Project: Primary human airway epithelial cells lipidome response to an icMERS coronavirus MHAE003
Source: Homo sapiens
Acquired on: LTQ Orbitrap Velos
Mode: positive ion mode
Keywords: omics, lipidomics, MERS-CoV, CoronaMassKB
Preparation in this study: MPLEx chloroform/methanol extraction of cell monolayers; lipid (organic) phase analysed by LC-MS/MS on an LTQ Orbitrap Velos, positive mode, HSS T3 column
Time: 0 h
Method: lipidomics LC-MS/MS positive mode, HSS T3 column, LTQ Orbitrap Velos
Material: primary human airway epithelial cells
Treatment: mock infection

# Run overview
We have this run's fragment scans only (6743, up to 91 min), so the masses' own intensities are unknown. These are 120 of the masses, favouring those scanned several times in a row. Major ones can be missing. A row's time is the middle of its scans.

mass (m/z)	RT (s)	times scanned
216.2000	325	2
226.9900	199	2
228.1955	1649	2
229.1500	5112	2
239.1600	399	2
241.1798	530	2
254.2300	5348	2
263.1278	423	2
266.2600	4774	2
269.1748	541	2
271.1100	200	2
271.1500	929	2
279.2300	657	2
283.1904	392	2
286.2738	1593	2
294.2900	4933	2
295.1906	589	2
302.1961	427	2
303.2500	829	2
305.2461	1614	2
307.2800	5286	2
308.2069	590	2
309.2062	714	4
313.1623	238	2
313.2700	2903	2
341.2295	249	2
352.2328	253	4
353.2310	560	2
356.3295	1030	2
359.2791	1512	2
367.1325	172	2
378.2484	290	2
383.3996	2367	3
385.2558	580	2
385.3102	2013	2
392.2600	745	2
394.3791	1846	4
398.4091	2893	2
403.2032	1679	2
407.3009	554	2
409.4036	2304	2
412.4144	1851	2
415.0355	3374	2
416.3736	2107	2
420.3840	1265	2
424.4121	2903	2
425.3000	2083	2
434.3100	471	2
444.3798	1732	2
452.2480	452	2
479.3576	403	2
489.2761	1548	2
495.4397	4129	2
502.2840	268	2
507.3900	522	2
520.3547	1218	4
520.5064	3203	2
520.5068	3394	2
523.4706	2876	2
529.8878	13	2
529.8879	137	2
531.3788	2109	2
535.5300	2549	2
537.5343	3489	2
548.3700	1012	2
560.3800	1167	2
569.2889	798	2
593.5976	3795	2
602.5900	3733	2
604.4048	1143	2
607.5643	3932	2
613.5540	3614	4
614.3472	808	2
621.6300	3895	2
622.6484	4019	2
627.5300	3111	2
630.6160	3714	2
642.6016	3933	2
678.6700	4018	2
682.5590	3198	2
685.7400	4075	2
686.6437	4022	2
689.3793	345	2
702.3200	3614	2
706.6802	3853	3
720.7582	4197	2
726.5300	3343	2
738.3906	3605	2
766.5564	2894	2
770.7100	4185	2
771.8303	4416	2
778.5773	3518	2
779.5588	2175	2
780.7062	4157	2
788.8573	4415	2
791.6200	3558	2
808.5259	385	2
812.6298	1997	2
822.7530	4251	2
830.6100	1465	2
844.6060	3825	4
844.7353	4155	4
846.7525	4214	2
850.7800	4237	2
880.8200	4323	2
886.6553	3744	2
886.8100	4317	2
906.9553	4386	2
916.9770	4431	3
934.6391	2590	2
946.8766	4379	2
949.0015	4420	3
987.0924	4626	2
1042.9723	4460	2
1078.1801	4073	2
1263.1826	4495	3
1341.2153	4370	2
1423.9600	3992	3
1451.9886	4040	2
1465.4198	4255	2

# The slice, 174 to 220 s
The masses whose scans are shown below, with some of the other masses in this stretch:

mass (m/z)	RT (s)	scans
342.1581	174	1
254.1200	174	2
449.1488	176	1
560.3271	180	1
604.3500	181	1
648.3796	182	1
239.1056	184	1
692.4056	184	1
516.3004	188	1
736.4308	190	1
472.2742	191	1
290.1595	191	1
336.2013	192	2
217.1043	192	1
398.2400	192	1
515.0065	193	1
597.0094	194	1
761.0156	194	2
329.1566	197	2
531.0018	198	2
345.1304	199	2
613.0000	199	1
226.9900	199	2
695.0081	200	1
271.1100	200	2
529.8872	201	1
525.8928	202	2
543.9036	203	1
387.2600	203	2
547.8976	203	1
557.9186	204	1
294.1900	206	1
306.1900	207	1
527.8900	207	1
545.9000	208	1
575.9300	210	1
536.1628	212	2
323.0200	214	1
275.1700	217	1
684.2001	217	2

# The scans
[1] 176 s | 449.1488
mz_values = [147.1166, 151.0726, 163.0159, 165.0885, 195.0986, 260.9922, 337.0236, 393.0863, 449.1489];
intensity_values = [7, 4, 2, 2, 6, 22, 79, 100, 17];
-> Tentative composition C19H31O8P2+. This scan alone may not settle the call.
Fragment ions: 449.1489 = C19H31O8P2+ (precursor); 393.0863 = C15H23O8P2+ loss of C4H8; 337.0236 = C11H15O8P2+ loss of C8H16; 260.9922 = C5H11O8P2+ loss of C14H20; 147.1166 = C11H15+
Chance of each structure for C19H30O8P2 [M+H]+: 32% CC(C)(C)c1ccc(OP2(=O)OCC3(COP(=O)(O)OC3)CO2)c(C(C)(C)C)c1; 68% none of these

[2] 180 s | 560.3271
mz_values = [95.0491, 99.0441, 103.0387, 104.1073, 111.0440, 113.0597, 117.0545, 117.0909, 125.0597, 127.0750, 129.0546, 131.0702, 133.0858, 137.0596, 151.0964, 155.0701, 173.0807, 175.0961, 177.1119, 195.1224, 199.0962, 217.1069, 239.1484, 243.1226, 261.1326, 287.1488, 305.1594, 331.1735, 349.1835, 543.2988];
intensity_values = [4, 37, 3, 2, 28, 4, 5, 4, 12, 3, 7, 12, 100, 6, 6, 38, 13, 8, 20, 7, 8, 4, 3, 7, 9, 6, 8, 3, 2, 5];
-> Likely formula C24H46O13 ([M+NH4]+, ion C24H50NO13+).
Fragment ions: 543.2988 = C24H47O13+ loss of NH3; 305.1594 = C14H25O7+; 287.1488 = C14H23O6+; 261.1326 = C12H21O6+; 243.1226 = C12H19O5+; 217.1069 = C10H17O5+; 199.0962 = C10H15O4+; 195.1224 = C8H19O5+; 177.1119 = C8H17O4+; 175.0961 = C8H15O4+; 173.0807 = C8H13O4+; 155.0701 = C8H11O3+; 151.0964 = C6H15O4+; 137.0596 = C8H9O2+; 133.0858 = C6H13O3+; 131.0702 = C6H11O3+; 129.0546 = C6H9O3+; 125.0597 = C7H9O2+; 117.0909 = C6H13O2+; 117.0545 = C5H9O3+; 113.0597 = C6H9O2+; 111.0440 = C6H7O2+; 99.0441 = C5H7O2+

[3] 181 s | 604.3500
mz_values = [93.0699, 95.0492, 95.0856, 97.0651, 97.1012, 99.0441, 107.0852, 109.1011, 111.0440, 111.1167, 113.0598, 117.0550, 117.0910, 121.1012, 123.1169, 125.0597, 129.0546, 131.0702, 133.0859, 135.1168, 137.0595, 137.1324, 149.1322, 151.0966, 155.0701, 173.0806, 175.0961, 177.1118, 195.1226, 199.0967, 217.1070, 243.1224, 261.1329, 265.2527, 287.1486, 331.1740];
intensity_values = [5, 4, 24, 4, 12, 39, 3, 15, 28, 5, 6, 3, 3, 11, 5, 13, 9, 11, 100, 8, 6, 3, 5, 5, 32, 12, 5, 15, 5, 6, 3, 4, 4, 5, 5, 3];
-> Likely formula C26H50O14 ([M+NH4]+, ion C26H54NO14+).
Fragment ions: 287.1486 = C14H23O6+; 265.2527 = C18H33O+; 261.1329 = C12H21O6+; 243.1224 = C12H19O5+; 199.0967 = C10H15O4+; 195.1226 = C8H19O5+; 177.1118 = C8H17O4+; 175.0961 = C8H15O4+; 173.0806 = C8H13O4+; 155.0701 = C8H11O3+; 151.0966 = C6H15O4+; 149.1322 = C11H17+; 137.0595 = C8H9O2+; 135.1168 = C10H15+; 133.0859 = C6H13O3+; 131.0702 = C6H11O3+; 129.0546 = C6H9O3+; 125.0597 = C7H9O2+; 123.1169 = C9H15+; 121.1012 = C9H13+; 113.0598 = C6H9O2+; 111.1167 = C8H15+; 111.0440 = C6H7O2+; 109.1011 = C8H13+; 99.0441 = C5H7O2+; 97.1012 = C7H13+; 95.0856 = C7H11+; 95.0492 = C6H7O+; 93.0699 = C7H9+

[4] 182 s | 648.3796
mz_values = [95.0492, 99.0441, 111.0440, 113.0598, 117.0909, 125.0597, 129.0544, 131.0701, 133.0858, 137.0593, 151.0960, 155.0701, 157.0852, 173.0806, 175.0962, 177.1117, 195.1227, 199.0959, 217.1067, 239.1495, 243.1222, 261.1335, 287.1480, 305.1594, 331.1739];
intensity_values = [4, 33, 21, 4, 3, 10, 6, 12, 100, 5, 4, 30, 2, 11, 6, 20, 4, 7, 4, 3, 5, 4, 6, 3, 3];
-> Likely formula C28H54O15 ([M+NH4]+, ion C28H58NO15+).
Fragment ions: 287.1480 = C14H23O6+; 261.1335 = C12H21O6+; 243.1222 = C12H19O5+; 199.0959 = C10H15O4+; 177.1117 = C8H17O4+; 175.0962 = C8H15O4+; 173.0806 = C8H13O4+; 155.0701 = C8H11O3+; 151.0960 = C6H15O4+; 137.0593 = C8H9O2+; 133.0858 = C6H13O3+; 131.0701 = C6H11O3+; 129.0544 = C6H9O3+; 125.0597 = C7H9O2+; 111.0440 = C6H7O2+; 99.0441 = C5H7O2+

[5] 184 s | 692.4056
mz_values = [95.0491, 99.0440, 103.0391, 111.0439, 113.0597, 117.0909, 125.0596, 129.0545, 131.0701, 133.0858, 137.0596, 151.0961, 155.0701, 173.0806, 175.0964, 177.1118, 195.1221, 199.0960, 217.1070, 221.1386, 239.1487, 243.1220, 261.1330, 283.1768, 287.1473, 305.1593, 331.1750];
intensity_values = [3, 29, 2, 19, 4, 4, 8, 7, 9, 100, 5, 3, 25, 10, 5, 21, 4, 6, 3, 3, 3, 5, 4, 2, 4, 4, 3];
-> Tentative composition C30H62NO16+.
Fragment ions: 287.1473 = C14H23O6+; 243.1220 = C12H19O5+; 199.0960 = C10H15O4+; 195.1221 = C8H19O5+; 177.1118 = C8H17O4+; 175.0964 = C8H15O4+; 173.0806 = C8H13O4+; 155.0701 = C8H11O3+; 137.0596 = C8H9O2+; 133.0858 = C6H13O3+; 131.0701 = C6H11O3+; 129.0545 = C6H9O3+; 125.0596 = C7H9O2+; 111.0439 = C6H7O2+; 99.0440 = C5H7O2+

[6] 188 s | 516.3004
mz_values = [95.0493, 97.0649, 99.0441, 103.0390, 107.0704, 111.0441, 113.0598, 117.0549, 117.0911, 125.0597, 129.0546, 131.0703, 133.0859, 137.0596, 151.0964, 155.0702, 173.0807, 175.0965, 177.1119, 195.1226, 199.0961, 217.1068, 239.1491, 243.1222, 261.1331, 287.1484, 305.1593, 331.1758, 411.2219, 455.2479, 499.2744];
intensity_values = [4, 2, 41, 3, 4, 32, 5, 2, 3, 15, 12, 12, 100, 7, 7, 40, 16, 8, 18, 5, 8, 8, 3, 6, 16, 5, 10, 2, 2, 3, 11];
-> Likely formula C22H42O12 ([M+NH4]+, ion C22H46NO12+).
Fragment ions: 499.2744 = C22H43O12+ loss of NH3; 261.1331 = C12H21O6+; 243.1222 = C12H19O5+; 217.1068 = C10H17O5+; 199.0961 = C10H15O4+; 195.1226 = C8H19O5+; 177.1119 = C8H17O4+; 175.0965 = C8H15O4+; 173.0807 = C8H13O4+; 155.0702 = C8H11O3+; 151.0964 = C6H15O4+; 137.0596 = C8H9O2+; 133.0859 = C6H13O3+; 131.0703 = C6H11O3+; 129.0546 = C6H9O3+; 125.0597 = C7H9O2+; 113.0598 = C6H9O2+; 111.0441 = C6H7O2+; 99.0441 = C5H7O2+; 95.0493 = C6H7O+
Chance of each structure for C22H42O12 [M+NH4]+: 11% OCCOCCOCCOCCOC1COC2C(OCCOCCOCCOCCO)COC12; 5% O=C(CCCCC(=O)OCCOCCOCCOCCO)OCCOCCOCCOCCO; 84% none of these

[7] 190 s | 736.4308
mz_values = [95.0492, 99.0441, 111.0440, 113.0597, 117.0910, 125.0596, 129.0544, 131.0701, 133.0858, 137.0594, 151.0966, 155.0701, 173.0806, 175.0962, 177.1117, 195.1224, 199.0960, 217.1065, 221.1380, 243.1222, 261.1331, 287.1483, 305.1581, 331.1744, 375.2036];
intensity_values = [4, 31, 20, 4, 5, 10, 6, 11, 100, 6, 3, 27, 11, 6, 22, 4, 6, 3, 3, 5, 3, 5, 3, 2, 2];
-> Tentative composition C32H66NO17+.
Fragment ions: 287.1483 = C14H23O6+; 243.1222 = C12H19O5+; 199.0960 = C10H15O4+; 177.1117 = C8H17O4+; 175.0962 = C8H15O4+; 173.0806 = C8H13O4+; 155.0701 = C8H11O3+; 137.0594 = C8H9O2+; 133.0858 = C6H13O3+; 131.0701 = C6H11O3+; 129.0544 = C6H9O3+; 125.0596 = C7H9O2+; 117.0910 = C6H13O2+; 113.0597 = C6H9O2+; 111.0440 = C6H7O2+; 99.0441 = C5H7O2+; 95.0492 = C6H7O+

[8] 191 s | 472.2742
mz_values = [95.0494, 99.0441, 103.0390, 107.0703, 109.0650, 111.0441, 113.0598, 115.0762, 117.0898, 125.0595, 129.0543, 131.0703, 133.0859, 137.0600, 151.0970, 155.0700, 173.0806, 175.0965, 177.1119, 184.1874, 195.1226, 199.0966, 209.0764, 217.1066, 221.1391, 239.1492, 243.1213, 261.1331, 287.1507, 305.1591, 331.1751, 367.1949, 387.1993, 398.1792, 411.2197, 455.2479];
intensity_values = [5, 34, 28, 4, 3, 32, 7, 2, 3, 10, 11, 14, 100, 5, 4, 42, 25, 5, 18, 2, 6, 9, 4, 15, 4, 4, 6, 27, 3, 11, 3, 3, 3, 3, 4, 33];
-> Likely formula C20H38O11 ([M+NH4]+, ion C20H42NO11+).
Fragment ions: 455.2479 = C20H39O11+ loss of NH3; 243.1213 = C12H19O5+; 217.1066 = C10H17O5+; 199.0966 = C10H15O4+; 195.1226 = C8H19O5+; 177.1119 = C8H17O4+; 175.0965 = C8H15O4+; 173.0806 = C8H13O4+; 155.0700 = C8H11O3+; 137.0600 = C8H9O2+; 133.0859 = C6H13O3+; 131.0703 = C6H11O3+; 129.0543 = C6H9O3+; 125.0595 = C7H9O2+; 113.0598 = C6H9O2+; 111.0441 = C6H7O2+; 103.0390 = C4H7O3+; 99.0441 = C5H7O2+; 95.0494 = C6H7O+

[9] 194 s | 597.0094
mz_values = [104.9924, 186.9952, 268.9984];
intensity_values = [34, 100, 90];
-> Reads as salt cluster ion (C14H21O14Na8+).

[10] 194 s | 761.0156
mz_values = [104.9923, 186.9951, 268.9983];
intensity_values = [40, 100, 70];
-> Reads as salt cluster ion (C18H27O18Na10+).

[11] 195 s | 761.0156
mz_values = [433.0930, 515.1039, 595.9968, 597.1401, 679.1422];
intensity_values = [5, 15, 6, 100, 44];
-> Reads as salt cluster ion (C18H27O18Na10+). This scan alone may not settle the call.

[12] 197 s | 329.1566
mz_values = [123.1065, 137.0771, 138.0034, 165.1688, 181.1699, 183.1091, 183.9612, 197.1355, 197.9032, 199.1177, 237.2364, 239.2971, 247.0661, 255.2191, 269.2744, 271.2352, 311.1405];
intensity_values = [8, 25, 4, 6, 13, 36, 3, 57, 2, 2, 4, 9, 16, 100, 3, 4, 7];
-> Tentative composition C14H26NaO7+. This scan alone may not settle the call. Some main peaks are unassigned, so the spectrum may be mixed.

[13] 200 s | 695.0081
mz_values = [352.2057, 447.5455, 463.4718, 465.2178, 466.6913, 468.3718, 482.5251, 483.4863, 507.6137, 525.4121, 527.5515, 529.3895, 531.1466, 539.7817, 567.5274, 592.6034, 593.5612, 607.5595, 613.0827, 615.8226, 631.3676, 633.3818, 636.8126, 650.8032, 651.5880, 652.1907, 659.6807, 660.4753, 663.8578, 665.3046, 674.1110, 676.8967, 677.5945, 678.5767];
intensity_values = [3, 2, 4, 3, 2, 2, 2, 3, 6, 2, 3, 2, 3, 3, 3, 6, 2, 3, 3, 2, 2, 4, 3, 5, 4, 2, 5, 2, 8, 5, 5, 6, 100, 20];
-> Reads as inorganic or metal-containing ion.

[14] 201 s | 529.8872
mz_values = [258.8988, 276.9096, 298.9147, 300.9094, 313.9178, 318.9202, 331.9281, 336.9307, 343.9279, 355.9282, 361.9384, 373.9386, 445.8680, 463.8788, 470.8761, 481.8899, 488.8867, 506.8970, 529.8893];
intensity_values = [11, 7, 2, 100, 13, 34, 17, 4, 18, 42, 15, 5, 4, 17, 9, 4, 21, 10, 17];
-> Reads as inorganic or metal-containing ion.

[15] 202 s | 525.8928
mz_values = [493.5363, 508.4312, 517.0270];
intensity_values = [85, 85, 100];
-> Reads as inorganic or metal-containing ion. This scan alone may not settle the call.

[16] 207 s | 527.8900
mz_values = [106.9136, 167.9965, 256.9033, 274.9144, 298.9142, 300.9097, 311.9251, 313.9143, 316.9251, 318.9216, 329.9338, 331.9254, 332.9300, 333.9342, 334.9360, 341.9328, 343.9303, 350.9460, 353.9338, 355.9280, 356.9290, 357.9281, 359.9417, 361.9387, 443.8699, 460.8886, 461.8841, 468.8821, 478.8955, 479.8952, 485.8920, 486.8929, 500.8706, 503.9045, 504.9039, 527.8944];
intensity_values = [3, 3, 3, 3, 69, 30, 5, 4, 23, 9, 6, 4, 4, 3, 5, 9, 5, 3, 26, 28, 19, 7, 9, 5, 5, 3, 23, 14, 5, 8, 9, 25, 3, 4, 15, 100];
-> Reads as inorganic or metal-containing ion.

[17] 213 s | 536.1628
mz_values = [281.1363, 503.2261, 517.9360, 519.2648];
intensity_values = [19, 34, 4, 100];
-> Reads as siloxane background ion. This scan alone may not settle the call.

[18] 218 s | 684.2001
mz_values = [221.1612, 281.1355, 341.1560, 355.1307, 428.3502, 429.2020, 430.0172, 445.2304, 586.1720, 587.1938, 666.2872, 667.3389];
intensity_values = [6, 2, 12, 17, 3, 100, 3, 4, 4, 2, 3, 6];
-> Reads as siloxane background ion. This scan alone may not settle the call.

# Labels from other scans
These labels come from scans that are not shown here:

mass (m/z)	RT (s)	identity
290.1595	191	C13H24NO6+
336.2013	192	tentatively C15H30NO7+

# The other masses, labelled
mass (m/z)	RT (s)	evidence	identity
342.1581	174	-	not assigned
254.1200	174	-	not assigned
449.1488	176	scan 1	tentatively C19H31O8P2+
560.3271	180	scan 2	probably C24H46O13 [M+NH4]+
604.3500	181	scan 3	probably C26H50O14 [M+NH4]+
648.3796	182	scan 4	probably C28H54O15 [M+NH4]+
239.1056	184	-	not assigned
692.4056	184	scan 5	tentatively C30H62NO16+
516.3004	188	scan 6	probably C22H42O12 [M+NH4]+
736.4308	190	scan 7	tentatively C32H66NO17+
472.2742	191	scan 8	probably C20H38O11 [M+NH4]+
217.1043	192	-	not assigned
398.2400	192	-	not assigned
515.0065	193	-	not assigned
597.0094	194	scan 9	probably a salt cluster ion
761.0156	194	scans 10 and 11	probably a salt cluster ion
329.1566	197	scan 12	tentatively C14H26NaO7+ (the spectrum may be mixed)
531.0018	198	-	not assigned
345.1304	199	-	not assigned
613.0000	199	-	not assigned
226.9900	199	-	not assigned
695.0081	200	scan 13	probably an inorganic or metal-containing ion
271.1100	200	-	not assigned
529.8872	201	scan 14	probably an inorganic or metal-containing ion
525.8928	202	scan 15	probably an inorganic or metal-containing ion
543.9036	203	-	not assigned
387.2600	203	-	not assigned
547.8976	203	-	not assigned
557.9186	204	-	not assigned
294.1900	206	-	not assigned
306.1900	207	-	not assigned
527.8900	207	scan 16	probably an inorganic or metal-containing ion
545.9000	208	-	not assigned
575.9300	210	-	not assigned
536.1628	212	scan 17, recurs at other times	probably a siloxane background ion (perhaps background, or a peak's tail)
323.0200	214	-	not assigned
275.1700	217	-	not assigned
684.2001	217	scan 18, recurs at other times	probably a siloxane background ion (perhaps background, or a peak's tail)